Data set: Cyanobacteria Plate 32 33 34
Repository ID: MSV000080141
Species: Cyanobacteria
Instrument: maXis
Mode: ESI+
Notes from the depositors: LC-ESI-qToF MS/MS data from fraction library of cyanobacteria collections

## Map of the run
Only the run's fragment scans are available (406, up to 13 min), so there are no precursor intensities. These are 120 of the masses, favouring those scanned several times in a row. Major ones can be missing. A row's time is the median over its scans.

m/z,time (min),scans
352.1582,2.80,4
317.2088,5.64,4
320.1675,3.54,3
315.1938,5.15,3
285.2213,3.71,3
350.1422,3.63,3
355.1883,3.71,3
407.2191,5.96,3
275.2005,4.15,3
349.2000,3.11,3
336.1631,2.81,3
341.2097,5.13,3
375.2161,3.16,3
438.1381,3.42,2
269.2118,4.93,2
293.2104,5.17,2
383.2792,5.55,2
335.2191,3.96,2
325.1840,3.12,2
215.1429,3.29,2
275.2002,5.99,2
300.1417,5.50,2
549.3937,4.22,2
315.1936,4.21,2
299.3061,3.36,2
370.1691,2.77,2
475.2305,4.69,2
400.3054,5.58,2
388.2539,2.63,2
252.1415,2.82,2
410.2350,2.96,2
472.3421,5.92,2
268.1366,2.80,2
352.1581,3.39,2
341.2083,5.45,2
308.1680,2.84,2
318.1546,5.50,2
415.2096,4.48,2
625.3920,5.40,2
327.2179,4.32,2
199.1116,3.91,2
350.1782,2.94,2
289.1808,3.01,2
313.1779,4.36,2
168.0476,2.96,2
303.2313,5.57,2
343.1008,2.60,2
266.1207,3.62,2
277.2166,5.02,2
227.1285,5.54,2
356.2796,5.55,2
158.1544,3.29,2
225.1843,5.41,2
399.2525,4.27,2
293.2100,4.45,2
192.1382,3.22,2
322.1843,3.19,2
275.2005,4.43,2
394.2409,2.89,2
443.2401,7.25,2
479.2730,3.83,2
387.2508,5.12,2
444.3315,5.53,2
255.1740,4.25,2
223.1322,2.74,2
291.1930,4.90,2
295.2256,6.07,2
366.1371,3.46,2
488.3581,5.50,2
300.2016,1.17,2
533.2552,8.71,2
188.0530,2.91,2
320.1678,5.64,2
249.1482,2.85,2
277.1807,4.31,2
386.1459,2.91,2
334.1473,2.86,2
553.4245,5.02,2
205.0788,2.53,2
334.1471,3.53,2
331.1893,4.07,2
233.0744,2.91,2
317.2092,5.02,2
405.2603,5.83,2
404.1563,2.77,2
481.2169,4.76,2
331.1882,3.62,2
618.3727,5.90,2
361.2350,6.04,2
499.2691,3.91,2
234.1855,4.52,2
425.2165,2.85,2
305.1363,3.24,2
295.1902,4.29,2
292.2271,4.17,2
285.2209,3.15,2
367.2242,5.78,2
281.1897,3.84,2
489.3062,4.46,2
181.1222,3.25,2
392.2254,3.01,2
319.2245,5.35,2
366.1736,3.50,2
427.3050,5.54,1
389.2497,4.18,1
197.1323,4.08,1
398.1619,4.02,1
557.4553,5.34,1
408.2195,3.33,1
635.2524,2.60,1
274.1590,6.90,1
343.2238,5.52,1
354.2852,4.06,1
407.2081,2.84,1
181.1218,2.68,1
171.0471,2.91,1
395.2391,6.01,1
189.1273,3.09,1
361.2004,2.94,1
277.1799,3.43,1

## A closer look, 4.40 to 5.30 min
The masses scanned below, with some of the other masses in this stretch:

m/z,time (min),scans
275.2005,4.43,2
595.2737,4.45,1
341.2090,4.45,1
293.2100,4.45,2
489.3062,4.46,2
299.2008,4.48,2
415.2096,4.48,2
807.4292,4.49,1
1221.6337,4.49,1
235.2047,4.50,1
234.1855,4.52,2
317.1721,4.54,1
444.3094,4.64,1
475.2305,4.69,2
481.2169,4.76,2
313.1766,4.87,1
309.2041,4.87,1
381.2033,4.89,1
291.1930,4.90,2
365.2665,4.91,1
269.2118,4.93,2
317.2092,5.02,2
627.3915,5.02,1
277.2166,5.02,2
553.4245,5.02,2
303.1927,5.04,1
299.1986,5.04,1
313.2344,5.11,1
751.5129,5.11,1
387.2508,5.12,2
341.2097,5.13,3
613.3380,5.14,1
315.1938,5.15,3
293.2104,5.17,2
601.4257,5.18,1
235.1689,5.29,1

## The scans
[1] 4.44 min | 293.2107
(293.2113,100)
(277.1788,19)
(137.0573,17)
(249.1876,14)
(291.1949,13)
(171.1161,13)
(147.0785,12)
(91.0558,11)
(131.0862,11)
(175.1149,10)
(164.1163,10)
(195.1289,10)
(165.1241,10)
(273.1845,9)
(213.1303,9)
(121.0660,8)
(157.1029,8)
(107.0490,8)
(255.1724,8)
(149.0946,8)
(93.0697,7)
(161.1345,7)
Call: Ion formula probably C18H29O3+.

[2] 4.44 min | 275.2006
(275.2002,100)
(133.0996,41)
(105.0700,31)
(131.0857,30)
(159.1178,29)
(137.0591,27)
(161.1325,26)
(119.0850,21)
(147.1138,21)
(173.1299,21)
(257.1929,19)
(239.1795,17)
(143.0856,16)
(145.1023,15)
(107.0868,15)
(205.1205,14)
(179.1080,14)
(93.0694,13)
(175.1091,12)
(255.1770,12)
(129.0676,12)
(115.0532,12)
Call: Ion formula C18H27O2+; adduct and structure open.

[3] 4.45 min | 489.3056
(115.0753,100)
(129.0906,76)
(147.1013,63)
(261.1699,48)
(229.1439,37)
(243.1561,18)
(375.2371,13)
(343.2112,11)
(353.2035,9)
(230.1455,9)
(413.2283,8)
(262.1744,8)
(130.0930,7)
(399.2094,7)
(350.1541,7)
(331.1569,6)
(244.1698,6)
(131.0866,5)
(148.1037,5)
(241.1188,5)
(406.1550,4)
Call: Ion C25H45O9+, likely [M+H]+ of C25H44O9; structure open. Confidence 0.72.
Assigned peaks:
- 375.2371: C19H35O7+
- 343.2112: C18H31O6+
- 261.1699: C13H25O5+
- 229.1439: C12H21O4+
- 147.1013: C7H15O3+
- 131.0866: C10H11+
- 129.0906: C7H13O2+
- 115.0753: C6H11O2+

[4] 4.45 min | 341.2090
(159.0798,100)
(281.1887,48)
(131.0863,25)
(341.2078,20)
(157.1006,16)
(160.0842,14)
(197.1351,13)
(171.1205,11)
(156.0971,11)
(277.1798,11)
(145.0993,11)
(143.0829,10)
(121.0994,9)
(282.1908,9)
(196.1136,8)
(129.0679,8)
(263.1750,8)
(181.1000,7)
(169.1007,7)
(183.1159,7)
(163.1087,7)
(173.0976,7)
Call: Ion formula C22H29O3+; adduct and structure open. Confidence 1.00.
Structure candidates, most likely first:
- CC(=O)OC(=O)C=C(C)C=CC=C(C)C=CC1=C(C)C=CCC1(C)C as [M+H]+: 9%
- CC(=O)OC1CC(C)(C)C(=C=CC(C)=CC=CC(C)=CC=O)C(C)(O)C1 as [M+H-H2O]+: 4%
- other: 87%
Assigned peaks:
- 341.2078: C22H29O3+ (precursor)
- 281.1887: C20H25O+ (loss of C2H4O2)
- 277.1798: C17H25O3+ (loss of C5H4)
- 183.1159: C14H15+
- 181.1000: C14H13+
- 169.1007: C13H13+
- 159.0798: C11H11O+
- 157.1006: C12H13+
- 131.0863: C10H11+

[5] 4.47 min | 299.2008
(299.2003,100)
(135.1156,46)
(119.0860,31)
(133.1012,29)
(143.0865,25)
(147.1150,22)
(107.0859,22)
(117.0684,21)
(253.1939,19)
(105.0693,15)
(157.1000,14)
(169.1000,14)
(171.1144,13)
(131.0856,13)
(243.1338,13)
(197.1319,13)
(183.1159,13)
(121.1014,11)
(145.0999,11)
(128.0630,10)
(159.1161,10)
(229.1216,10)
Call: Ion formula C20H27O2+; adduct and structure open. Confidence 1.00.
Assigned peaks:
- 299.2003: C20H27O2+ (precursor)
- 253.1939: C19H25+ (loss of CH2O2)
- 229.1216: C15H17O2+ (loss of C5H10)
- 197.1319: C15H17+
- 183.1159: C14H15+
- 169.1000: C13H13+
- 159.1161: C12H15+
- 157.1000: C12H13+
- 143.0865: C11H11+
- 131.0856: C10H11+
- 128.0630: C10H8+•
- 121.1014: C9H13+
- 119.0860: C9H11+
- 107.0859: C8H11+
- 105.0693: C8H9+

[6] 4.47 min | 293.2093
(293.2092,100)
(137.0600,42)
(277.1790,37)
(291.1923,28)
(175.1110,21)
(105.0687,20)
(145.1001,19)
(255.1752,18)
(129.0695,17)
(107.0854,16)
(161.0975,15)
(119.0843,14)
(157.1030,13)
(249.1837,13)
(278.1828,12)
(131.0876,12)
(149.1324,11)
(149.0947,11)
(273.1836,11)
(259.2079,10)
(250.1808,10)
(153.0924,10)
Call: Ion formula probably C18H29O3+. Another ion of the same compound would help confirm this.

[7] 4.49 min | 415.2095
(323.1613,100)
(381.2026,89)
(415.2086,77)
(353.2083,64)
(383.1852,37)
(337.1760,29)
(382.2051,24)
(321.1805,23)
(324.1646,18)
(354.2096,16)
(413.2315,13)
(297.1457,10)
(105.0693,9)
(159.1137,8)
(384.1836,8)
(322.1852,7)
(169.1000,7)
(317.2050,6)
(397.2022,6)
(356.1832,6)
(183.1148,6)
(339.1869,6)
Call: Ion C22H32NaO6+, likely [M+Na]+ of C22H32O6; structure open. Confidence 0.88.
Assigned peaks:
- 415.2086: C22H32NaO6+ (precursor)
- 383.1852: C21H28NaO5+ (loss of CH4O)
- 353.2083: C21H30NaO3+ (loss of CH2O3)
- 337.1760: C20H26NaO3+ (loss of C2H6O3)
- 323.1613: C19H24NaO3+ (loss of C3H8O3)
- 321.1805: C20H26NaO2+ (loss of C2H6O4)
- 297.1457: C17H22NaO3+
- 169.1000: C13H13+
- 105.0693: C8H9+

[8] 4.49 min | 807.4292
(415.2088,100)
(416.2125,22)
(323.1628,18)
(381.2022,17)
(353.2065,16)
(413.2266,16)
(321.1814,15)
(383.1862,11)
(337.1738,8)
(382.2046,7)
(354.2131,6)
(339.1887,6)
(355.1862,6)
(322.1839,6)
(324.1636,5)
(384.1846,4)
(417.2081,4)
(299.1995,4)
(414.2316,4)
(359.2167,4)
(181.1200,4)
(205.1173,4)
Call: Elutes with scan 7, and together they fit one molecule, C22H32O6, as [M+Na]+ there and [2M+Na]+ here. The ion is then C44H64NaO12+.
Assigned peaks:
- 413.2266: C32H29+
- 383.1862: C23H27O5+
- 381.2022: C22H30NaO4+
- 359.2167: C20H32NaO4+
- 355.1862: C20H28NaO4+
- 353.2065: C21H30NaO3+
- 321.1814: C20H26NaO2+

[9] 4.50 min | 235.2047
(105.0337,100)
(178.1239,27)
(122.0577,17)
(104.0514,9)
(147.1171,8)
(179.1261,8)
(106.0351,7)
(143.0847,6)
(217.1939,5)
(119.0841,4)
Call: Formula candidates: C16H27O+, score 0.72. If C16H27O+: peaks explained: 217.1939 C16H25+, 147.1171 C11H15+.

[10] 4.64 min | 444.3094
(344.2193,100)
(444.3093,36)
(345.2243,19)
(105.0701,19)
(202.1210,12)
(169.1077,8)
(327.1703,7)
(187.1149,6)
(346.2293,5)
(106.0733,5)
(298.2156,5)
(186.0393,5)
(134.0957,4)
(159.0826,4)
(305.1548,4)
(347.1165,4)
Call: By mass alone: 169.1077 C7H13N4O+, 105.0701 C8H9+.

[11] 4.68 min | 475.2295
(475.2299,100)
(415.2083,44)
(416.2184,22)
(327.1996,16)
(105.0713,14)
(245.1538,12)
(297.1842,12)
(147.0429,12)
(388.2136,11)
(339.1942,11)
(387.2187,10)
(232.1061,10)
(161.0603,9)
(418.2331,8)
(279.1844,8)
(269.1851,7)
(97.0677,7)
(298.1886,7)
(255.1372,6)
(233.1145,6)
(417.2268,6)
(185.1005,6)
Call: Ion formula probably C24H36NaO8+. Confidence 0.60.
Assigned peaks:
- 475.2299: C24H36NaO8+ (precursor)
- 415.2083: C22H32NaO6+ (loss of C2H4O2)
- 387.2187: C23H31O5+
- 327.1996: C14H31O8+
- 298.1886: C18H27NaO2+•
- 255.1372: C17H19O2+
- 245.1538: C16H21O2+
- 233.1145: C12H18NaO3+
- 232.1061: C12H17NaO3+•
- 161.0603: C10H9O2+
- 147.0429: C9H7O2+

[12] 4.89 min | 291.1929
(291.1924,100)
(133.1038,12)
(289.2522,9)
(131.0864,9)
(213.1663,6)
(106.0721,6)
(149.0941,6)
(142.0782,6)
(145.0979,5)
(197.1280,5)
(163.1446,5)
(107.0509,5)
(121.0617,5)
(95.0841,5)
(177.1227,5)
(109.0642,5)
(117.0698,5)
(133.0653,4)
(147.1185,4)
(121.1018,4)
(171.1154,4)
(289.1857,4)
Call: Ion formula probably C16H28NaO3+. A better scan would help confirm this. Confidence 0.61.
Assigned peaks:
- 291.1924: C16H28NaO3+ (precursor)
- 149.0941: C8H14NaO+
- 133.0653: C9H9O+
- 131.0864: C10H11+
- 121.1018: C9H13+
- 121.0617: C6H10NaO+
- 117.0698: C9H9+
- 109.0642: C7H9O+

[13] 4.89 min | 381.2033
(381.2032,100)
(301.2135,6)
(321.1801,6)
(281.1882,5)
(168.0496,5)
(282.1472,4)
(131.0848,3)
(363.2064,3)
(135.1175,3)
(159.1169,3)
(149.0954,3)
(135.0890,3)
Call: Ion formula probably C22H30NaO4+.

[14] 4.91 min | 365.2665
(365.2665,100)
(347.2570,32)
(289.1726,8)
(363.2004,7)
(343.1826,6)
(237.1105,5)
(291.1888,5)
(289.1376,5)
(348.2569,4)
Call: Formula candidates: C22H37O4+, score 0.68. Top candidate: [M+H]+ of C22H36O4. If C22H37O4+: assigned ions: 347.2570 C22H35O3+, 237.1105 C13H17O4+. Mass differences fit H2O to 347.2570.

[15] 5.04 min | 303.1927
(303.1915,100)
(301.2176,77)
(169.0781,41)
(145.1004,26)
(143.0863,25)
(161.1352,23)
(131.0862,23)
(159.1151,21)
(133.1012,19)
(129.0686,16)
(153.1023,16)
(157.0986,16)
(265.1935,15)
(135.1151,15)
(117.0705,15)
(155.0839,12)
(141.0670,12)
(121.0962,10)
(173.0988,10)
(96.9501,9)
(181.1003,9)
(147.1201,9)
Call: Unknown.

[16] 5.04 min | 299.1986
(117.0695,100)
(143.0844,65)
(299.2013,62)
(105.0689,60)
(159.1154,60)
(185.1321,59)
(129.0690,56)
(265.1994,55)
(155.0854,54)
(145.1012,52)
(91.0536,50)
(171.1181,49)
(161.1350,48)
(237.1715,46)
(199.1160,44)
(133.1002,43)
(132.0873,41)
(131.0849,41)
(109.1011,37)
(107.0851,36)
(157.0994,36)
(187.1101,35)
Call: By mass alone: 155.0854 C12H11+, 131.0849 C10H11+, 117.0695 C9H9+, 109.1011 C8H13+, 107.0851 C8H11+, 91.0536 C7H7+. Often a marker: 91.0536 (benzyl or tropylium); isomers are possible.

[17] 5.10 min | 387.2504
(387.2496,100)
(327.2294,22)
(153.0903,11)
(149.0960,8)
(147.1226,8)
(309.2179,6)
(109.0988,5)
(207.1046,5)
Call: Ion formula probably C22H36NaO4+. Confidence 0.85.
Assigned peaks:
- 387.2496: C22H36NaO4+ (precursor)
- 327.2294: C20H32NaO2+ (loss of C2H4O2)
- 309.2179: C20H30NaO+ (loss of C2H6O3)
- 153.0903: C9H13O2+
- 149.0960: C10H13O+

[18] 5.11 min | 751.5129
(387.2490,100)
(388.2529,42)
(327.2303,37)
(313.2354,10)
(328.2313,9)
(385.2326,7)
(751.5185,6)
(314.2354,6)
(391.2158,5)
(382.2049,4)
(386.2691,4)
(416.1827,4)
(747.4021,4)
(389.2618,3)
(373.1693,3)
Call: Ion formula probably C44H72NaO8+. Confidence 0.85.
Assigned peaks:
- 751.5185: C44H72NaO8+ (precursor)
- 387.2490: C22H36NaO4+
- 385.2326: C22H34NaO4+

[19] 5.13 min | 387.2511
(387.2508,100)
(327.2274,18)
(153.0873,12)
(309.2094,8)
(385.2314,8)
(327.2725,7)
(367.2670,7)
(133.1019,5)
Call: Ion formula C22H36NaO4+; adduct and structure open. A better scan would help confirm this.

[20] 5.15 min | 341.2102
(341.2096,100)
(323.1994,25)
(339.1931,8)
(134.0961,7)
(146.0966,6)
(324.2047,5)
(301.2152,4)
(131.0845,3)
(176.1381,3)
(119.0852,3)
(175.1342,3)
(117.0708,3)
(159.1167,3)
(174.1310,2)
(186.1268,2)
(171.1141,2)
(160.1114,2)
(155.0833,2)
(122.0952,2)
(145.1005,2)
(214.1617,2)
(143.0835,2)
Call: Tentatively (Ent-7alpha)-7-Hydroxy-8(14),15-pimaradien-19-oic acid, C=CC1(C)C=C2C(O)CC3C(C)(C(=O)O)CCCC3(C)C2CC1 (C20H30O3, [M+Na]+). A better scan would help confirm this. Confidence 0.50.
Structure candidates for C20H30O3 [M+Na]+, most likely first:
- (Ent-7alpha)-7-Hydroxy-8(14),15-pimaradien-19-oic acid, C=CC1(C)C=C2C(O)CC3C(C)(C(=O)O)CCCC3(C)C2CC1: 50%
- other: 50%
Assigned peaks:
- 341.2096: C20H30NaO3+ (precursor)
- 323.1994: C20H28NaO2+ (loss of H2O)
- 159.1167: C12H15+
- 131.0845: C10H11+
- 119.0852: C9H11+
- 117.0708: C9H9+

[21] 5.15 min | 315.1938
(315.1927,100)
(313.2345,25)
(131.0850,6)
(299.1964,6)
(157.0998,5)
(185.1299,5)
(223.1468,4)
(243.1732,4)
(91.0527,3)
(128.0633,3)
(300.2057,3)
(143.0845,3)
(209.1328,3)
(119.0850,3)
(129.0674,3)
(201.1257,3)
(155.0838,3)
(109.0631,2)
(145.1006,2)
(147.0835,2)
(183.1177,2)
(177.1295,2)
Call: Ion formula C18H28NaO3+; adduct and structure open. Another ion of the same compound would help confirm this. Confidence 0.93.
Assigned peaks:
- 315.1927: C18H28NaO3+ (precursor)
- 209.1328: C16H17+
- 201.1257: C12H18NaO+
- 143.0845: C11H11+
- 131.0850: C10H11+
- 119.0850: C9H11+
- 109.0631: C5H10NaO+

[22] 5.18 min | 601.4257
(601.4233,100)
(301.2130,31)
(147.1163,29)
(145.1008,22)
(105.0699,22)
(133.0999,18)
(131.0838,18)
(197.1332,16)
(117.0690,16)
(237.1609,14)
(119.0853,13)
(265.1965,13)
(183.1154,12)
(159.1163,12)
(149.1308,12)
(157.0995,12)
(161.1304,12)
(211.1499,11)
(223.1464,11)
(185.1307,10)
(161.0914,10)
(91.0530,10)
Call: By mass alone: 161.0914 C6H13N2O3+, 159.1163 C12H15+, 147.1163 C11H15+, 119.0853 C9H11+, 105.0699 C8H9+.

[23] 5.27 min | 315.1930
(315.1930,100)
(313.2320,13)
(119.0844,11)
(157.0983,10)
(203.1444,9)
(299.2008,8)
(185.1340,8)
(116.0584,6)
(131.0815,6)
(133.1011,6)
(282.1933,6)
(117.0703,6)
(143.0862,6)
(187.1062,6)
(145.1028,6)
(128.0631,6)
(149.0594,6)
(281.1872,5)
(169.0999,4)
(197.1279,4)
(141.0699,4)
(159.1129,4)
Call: Ion formula probably C18H28NaO3+.

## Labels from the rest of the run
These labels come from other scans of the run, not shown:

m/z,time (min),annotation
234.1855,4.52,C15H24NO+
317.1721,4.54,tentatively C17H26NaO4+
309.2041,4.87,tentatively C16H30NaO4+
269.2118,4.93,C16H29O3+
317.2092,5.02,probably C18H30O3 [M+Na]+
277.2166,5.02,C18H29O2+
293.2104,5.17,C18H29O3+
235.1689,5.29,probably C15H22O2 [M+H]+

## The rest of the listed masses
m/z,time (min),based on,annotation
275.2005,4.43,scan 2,probably C18H27O2+
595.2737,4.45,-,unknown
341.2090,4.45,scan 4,C22H29O3+
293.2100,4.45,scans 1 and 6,tentatively C18H29O3+
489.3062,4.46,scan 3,probably C25H44O9 [M+H]+
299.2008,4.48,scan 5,C20H27O2+
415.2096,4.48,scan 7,probably C22H32O6 [M+Na]+
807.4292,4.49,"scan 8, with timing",probably [2M+Na]+ of the molecule that gives 415.2096 (C22H32O6)
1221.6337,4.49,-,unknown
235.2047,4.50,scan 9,unknown
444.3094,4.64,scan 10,unknown
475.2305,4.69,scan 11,tentatively C24H36NaO8+
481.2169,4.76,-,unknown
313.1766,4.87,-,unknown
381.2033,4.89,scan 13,tentatively C22H30NaO4+
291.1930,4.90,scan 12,tentatively C16H28NaO3+
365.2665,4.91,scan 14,unknown
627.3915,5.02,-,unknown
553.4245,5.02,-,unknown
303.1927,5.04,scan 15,unknown
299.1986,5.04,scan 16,unknown
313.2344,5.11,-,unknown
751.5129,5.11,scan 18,tentatively C44H72NaO8+
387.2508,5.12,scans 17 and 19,tentatively C22H36NaO4+
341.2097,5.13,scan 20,"tentatively (Ent-7alpha)-7-Hydroxy-8(14),15-pimaradien-19-oic acid, C20H30O3 [M+Na]+"
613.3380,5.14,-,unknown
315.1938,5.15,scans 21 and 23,probably C18H28NaO3+
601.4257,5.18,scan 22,unknown

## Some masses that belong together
- At 4.48 min, 2 masses probably come from one molecule, C22H32O6: 415.2096 [M+Na]+ and 807.4292 [2M+Na]+.